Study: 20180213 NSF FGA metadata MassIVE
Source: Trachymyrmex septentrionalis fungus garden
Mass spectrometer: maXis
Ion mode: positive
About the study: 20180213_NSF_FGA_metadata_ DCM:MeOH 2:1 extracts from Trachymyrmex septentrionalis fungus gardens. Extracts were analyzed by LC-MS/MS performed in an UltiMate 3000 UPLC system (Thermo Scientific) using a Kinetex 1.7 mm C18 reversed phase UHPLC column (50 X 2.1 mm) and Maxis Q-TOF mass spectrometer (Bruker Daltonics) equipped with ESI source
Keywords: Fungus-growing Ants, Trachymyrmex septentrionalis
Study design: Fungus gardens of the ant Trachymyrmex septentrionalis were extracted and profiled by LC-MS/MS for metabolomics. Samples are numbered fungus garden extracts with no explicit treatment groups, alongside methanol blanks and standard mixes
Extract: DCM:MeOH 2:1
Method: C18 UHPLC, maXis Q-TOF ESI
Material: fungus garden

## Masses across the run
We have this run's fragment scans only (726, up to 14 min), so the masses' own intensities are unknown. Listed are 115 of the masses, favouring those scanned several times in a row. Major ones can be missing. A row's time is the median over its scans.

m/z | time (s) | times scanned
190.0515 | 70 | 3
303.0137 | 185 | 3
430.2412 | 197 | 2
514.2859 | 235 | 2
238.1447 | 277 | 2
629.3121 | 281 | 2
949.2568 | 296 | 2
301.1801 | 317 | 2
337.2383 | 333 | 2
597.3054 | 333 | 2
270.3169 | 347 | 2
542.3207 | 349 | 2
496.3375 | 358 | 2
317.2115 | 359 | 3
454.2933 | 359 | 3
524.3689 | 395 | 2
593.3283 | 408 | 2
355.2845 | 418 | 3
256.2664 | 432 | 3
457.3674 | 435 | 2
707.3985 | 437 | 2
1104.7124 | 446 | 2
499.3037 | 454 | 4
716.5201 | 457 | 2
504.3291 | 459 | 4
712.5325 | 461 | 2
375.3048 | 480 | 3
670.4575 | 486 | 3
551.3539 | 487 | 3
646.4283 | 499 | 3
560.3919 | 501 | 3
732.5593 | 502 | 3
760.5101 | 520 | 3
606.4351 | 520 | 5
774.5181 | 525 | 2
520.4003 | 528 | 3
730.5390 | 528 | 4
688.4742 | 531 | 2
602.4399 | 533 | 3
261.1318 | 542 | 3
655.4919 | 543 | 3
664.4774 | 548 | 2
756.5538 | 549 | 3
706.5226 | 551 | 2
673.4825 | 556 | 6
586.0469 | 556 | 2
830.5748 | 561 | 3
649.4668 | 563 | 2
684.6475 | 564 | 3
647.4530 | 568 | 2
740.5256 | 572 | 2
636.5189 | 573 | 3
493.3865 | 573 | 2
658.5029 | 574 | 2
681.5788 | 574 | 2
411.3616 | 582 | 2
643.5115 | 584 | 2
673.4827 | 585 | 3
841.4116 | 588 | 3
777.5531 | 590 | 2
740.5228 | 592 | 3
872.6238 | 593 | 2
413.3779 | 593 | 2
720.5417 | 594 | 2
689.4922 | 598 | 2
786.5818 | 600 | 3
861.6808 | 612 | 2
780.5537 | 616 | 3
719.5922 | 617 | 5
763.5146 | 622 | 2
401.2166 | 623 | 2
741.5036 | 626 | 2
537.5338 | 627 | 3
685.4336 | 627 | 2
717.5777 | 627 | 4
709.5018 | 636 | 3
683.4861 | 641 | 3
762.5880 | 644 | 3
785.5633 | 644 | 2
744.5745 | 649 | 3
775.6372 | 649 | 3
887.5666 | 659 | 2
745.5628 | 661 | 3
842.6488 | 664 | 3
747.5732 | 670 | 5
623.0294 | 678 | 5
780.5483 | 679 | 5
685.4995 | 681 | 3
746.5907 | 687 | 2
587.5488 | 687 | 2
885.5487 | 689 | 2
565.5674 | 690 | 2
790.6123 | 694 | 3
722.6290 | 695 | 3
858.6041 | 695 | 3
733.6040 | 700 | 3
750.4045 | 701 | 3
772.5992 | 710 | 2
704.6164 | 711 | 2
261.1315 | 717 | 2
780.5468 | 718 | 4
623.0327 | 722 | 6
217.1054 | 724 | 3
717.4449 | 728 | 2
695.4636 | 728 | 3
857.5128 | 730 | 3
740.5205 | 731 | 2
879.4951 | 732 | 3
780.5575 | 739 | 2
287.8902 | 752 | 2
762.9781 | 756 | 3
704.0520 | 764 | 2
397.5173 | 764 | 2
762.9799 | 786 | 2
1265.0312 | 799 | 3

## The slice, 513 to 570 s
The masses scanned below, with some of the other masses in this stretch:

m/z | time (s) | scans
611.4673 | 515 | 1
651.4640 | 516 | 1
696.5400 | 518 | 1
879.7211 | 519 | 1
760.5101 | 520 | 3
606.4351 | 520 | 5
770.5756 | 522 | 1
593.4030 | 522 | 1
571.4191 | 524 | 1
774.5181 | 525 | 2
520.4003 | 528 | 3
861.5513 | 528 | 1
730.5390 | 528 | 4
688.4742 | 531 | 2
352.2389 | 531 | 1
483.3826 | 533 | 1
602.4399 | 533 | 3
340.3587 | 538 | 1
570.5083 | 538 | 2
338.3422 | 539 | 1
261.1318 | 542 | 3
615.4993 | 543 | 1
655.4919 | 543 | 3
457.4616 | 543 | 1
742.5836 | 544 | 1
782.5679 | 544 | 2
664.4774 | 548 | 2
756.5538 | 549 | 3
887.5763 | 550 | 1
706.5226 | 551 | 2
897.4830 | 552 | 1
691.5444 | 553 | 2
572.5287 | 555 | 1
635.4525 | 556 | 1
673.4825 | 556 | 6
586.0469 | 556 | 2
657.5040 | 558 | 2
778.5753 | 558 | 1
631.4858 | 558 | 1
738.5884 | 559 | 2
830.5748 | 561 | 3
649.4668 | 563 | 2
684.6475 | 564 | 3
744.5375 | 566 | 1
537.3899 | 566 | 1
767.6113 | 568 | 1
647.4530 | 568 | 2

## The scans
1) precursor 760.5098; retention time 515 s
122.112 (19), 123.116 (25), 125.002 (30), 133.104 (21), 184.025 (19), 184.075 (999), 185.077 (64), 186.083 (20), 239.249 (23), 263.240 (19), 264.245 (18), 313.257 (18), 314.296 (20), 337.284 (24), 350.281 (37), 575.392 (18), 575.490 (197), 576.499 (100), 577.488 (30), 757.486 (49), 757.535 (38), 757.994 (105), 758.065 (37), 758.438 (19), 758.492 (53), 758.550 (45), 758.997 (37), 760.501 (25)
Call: Likely the lipid PS 34:2 (C40H74NO10P, [M+H]+). (p = 0.75)

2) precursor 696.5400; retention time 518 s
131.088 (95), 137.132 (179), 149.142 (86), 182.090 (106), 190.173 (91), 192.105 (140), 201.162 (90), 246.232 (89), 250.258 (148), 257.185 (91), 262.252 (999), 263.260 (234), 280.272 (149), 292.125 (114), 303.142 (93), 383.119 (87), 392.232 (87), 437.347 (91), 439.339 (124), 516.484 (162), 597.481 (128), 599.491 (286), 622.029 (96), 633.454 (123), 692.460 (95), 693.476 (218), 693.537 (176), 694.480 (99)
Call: Assigned product ions: 597.481 C39H65O4+, 439.339 C26H47O5+, 262.252 C18H32N+, 137.132 C10H17+. Tentative composition C40H74NO8+. (p = 0.82) Likely class: Sphingolipids.

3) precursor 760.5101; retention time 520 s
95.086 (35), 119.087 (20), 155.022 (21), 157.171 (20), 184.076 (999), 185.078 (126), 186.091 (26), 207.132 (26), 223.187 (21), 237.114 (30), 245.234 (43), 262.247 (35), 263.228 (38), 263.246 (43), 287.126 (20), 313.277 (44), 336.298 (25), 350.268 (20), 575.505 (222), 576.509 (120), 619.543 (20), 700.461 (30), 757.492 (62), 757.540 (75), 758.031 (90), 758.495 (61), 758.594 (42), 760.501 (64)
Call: Ion C40H75NO10P+, likely [M+H]+ of C40H74NO10P; structure open. (p = 0.91) Likely class: Glycerophospholipids.

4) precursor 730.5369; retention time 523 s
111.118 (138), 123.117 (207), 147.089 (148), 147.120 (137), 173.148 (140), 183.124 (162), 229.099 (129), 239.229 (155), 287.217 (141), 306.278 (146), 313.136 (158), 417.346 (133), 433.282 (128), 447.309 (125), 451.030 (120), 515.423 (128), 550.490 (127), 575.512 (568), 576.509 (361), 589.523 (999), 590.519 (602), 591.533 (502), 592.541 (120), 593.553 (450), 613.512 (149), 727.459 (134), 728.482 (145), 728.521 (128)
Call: phosphatidylethanolamine; PE 35:2; C40H76NO8P; [M+H]+. Sum composition; the individual chains are not resolved.

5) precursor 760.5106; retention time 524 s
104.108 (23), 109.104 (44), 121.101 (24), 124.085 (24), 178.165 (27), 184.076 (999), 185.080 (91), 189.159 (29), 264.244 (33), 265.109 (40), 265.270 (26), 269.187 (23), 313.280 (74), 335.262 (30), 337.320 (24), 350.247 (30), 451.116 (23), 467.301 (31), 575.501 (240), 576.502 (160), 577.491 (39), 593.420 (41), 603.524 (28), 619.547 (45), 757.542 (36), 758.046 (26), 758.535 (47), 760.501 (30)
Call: Ion C40H75NO10P+, likely [M+H]+ of C40H74NO10P; structure open. (p = 0.92) Likely class: Glycerophospholipids.

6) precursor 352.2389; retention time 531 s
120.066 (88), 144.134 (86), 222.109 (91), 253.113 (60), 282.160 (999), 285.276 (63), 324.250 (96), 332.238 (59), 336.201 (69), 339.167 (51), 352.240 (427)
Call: Likely CCC(C)(C)c1cc(-n2nc3ccccc3n2)c(O)c(C(C)(C)CC)c1 (C22H29N3O, [M+H]+). (p = 0.80).
Possible structures for C22H29N3O [M+H]+ (probability): 0.80 CCC(C)(C)c1cc(-n2nc3ccccc3n2)c(O)c(C(C)(C)CC)c1; 0.20 not listed

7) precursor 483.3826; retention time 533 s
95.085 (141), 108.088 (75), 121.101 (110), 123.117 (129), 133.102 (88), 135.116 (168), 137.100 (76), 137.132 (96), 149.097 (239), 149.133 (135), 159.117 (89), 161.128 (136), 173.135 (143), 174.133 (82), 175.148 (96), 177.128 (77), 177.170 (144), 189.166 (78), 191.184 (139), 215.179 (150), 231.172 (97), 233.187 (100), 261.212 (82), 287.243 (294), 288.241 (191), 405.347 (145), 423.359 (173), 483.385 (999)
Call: Losses from the precursor: C2H4O2 to 423.359. Peaks explained: 423.359 C30H47O+, 215.179 C16H23+, 135.116 C10H15+, 95.085 C7H11+. Tentative composition C32H51O3+.

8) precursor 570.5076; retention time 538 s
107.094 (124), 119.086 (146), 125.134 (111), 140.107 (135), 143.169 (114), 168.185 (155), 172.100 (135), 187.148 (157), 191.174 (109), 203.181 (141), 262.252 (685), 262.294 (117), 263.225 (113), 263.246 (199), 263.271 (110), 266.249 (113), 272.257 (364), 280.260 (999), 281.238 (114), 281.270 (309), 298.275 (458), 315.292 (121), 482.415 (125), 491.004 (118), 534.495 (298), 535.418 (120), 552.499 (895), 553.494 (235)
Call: Losses from the precursor: H2O to 552.499. The ion is C34H68NO5+.

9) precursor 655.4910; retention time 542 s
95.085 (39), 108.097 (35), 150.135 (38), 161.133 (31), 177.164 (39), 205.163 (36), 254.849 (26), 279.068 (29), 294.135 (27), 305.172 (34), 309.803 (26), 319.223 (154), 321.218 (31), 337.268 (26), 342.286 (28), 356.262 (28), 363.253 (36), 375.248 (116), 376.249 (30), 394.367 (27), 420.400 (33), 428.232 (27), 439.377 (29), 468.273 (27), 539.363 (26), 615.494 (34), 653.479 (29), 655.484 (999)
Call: Tentative composition C39H68NaO6+. The call may need more than this one scan. (p = 0.51)

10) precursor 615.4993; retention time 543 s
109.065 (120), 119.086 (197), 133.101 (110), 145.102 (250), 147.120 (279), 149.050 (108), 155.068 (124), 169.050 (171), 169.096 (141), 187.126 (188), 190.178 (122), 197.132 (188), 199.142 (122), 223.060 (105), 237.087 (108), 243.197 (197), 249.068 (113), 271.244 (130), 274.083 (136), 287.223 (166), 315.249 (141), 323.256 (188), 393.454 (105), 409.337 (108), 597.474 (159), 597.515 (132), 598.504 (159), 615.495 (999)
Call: Assigned ions: 323.256 C20H35O3+, 243.197 C14H27O3+, 197.132 C15H17+, 119.086 C9H11+. Tentative composition C39H67O5+.

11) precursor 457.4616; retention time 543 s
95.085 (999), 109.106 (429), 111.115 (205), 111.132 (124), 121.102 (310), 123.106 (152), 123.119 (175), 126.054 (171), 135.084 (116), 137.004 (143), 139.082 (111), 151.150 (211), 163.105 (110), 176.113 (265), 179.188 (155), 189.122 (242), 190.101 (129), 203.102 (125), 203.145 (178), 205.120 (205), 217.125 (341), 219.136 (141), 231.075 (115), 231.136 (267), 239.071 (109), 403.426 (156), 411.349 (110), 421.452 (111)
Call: By mass alone: 111.115 C8H15+, 95.085 C7H11+.

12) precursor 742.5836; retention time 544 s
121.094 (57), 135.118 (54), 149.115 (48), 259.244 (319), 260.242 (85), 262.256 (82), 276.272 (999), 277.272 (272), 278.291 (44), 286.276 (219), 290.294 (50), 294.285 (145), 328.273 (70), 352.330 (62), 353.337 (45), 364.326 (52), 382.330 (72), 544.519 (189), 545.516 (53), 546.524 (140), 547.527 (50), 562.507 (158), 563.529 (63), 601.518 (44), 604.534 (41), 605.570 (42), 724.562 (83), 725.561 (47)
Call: The ion is C42H80NO9+. Some main peaks are unassigned, so the spectrum may be mixed.

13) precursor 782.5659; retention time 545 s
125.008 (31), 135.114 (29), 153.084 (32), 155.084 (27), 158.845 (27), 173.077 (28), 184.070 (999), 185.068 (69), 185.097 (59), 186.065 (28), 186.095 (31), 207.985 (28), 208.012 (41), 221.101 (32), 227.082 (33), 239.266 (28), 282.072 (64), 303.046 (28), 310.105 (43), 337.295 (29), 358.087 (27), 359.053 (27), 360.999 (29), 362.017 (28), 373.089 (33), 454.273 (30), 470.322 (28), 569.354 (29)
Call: Assigned ions: 282.072 C9H17NO7P+, 185.097 C13H13O+. Tentative composition C44H81NO8P+.

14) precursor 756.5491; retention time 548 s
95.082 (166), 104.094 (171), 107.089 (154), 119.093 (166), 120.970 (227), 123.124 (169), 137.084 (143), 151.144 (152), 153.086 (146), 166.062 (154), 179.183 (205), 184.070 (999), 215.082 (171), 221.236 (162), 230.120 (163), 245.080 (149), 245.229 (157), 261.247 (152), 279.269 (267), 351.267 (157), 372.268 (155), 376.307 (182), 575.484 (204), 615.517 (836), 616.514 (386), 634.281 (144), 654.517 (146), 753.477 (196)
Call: Tentative composition C42H79NO8P+.

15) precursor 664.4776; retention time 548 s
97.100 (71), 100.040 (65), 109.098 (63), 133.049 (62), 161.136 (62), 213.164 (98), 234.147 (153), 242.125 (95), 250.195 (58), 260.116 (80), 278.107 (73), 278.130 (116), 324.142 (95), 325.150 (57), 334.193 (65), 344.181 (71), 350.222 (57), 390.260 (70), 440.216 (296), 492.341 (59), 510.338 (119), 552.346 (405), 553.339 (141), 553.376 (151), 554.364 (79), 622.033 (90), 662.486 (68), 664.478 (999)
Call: By mass alone: 100.040 C4H6NO2+, 97.100 C7H13+.

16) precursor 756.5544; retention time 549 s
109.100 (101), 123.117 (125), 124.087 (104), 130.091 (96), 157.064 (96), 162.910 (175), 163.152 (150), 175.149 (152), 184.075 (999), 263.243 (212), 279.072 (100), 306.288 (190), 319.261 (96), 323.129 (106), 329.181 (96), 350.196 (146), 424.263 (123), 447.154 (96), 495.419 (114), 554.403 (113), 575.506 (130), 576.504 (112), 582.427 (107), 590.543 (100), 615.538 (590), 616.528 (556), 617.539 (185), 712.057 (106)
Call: The ion is C42H79NO8P+. (p = 0.95) Likely class: Glycerophospholipids.

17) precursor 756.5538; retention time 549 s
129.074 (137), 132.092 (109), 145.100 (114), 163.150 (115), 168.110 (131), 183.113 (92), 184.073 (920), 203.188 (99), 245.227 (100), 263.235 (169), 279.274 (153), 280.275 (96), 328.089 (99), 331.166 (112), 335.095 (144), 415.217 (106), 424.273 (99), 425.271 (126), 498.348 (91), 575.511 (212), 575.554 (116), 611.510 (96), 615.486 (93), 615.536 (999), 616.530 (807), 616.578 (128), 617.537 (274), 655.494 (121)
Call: The ion is C42H79NO8P+. (p = 0.98) Likely class: Glycerophospholipids.

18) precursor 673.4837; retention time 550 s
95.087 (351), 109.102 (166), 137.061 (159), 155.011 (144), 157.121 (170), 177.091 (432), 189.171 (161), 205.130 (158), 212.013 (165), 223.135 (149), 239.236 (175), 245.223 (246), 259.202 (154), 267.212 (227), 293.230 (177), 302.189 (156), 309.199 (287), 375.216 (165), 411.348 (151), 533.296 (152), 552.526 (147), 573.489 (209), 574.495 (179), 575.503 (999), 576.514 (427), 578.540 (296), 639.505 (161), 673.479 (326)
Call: Losses from the precursor: H3PO4 to 575.503. Tentative composition C37H70O8P+. This scan alone may not settle the call. (p = 0.90)

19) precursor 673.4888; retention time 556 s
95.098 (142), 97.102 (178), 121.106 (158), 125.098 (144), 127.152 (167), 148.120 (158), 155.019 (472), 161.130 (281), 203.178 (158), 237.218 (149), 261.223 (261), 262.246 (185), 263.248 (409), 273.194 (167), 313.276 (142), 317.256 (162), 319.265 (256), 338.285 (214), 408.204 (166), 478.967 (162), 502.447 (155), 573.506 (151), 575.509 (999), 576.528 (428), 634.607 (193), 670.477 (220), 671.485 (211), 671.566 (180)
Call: Losses from the precursor: H3PO4 to 575.509. By mass alone: 97.102 C7H13+.

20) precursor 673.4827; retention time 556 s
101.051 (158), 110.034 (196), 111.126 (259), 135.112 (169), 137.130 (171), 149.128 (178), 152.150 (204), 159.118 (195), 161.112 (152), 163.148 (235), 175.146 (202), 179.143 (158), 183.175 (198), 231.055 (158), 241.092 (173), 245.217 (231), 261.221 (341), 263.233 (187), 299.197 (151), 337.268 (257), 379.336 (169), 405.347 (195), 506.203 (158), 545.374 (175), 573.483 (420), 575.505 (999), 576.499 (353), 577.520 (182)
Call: Losses from the precursor: H3PO4 to 575.505. Assigned product ions: 575.505 C37H67O4+, 573.483 C37H65O4+. Tentative composition C37H70O8P+.

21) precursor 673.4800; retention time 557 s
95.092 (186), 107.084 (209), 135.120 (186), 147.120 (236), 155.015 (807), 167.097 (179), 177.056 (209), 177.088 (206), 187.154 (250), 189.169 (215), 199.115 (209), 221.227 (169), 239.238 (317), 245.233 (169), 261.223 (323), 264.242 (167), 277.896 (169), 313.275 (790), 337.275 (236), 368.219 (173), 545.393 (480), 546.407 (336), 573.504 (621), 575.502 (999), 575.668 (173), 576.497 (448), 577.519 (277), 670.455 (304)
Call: Losses from the precursor: H3PO4 to 575.502. Ion C37H70O8P+, likely [M+H]+ of C37H69O8P; structure open.

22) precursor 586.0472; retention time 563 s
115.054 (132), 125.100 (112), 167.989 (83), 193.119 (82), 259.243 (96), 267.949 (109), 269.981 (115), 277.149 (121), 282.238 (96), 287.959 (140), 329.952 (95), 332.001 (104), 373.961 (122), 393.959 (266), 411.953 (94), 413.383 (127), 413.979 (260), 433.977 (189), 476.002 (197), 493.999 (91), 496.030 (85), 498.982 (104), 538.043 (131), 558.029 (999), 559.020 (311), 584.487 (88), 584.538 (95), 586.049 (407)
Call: Losses from the precursor: CH4S to 538.043. By mass alone: 115.054 C9H7+.

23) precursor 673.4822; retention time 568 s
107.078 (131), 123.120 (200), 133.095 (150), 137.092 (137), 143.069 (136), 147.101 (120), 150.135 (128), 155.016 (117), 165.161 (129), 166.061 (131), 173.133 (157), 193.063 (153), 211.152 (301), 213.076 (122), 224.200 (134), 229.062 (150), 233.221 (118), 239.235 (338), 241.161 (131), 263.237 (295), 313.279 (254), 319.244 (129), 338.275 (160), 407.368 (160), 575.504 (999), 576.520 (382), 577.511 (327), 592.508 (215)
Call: Losses from the precursor: H3PO4 to 575.504. Tentative composition C37H70O8P+. This scan alone may not settle the call. (p = 0.79)

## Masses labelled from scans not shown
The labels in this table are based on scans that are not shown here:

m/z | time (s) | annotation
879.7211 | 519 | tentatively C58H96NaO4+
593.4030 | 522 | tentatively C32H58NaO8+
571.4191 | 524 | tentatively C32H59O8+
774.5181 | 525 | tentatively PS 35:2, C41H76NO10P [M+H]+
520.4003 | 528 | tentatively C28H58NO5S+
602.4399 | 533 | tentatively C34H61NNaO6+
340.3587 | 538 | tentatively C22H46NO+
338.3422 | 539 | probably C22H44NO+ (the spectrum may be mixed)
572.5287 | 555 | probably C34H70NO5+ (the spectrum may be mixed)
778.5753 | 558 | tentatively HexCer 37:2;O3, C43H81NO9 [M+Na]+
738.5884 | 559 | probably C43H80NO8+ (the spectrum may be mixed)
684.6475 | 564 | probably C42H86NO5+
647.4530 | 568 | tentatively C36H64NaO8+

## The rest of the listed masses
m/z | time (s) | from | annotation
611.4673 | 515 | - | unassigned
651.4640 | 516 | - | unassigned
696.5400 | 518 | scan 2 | tentatively C40H74NO8+
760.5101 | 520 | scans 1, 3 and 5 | likely PS 34:2, C40H74NO10P [M+H]+
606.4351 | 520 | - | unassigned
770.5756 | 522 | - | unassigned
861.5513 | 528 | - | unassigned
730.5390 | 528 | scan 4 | PE 35:2, C40H76NO8P [M+H]+
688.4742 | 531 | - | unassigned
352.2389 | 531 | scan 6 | likely CCC(C)(C)c1cc(-n2nc3ccccc3n2)c(O)c(C(C)(C)CC)c1, C22H29N3O [M+H]+, usually a lab contaminant
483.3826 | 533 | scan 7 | tentatively C32H51O3+
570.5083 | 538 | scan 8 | probably C34H68NO5+
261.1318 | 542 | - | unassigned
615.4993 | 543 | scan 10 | tentatively C39H67O5+
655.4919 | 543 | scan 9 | tentatively C39H68NaO6+
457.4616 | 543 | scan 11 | unassigned
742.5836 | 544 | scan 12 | probably C42H80NO9+ (the spectrum may be mixed)
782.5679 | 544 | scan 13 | tentatively C44H81NO8P+
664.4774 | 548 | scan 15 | unassigned
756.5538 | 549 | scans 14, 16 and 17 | tentatively C42H79NO8P+
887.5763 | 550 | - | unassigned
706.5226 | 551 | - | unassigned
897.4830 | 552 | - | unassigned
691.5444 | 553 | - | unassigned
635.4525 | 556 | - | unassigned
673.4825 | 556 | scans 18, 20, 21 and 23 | probably C37H69O8P [M+H]+
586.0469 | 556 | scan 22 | unassigned
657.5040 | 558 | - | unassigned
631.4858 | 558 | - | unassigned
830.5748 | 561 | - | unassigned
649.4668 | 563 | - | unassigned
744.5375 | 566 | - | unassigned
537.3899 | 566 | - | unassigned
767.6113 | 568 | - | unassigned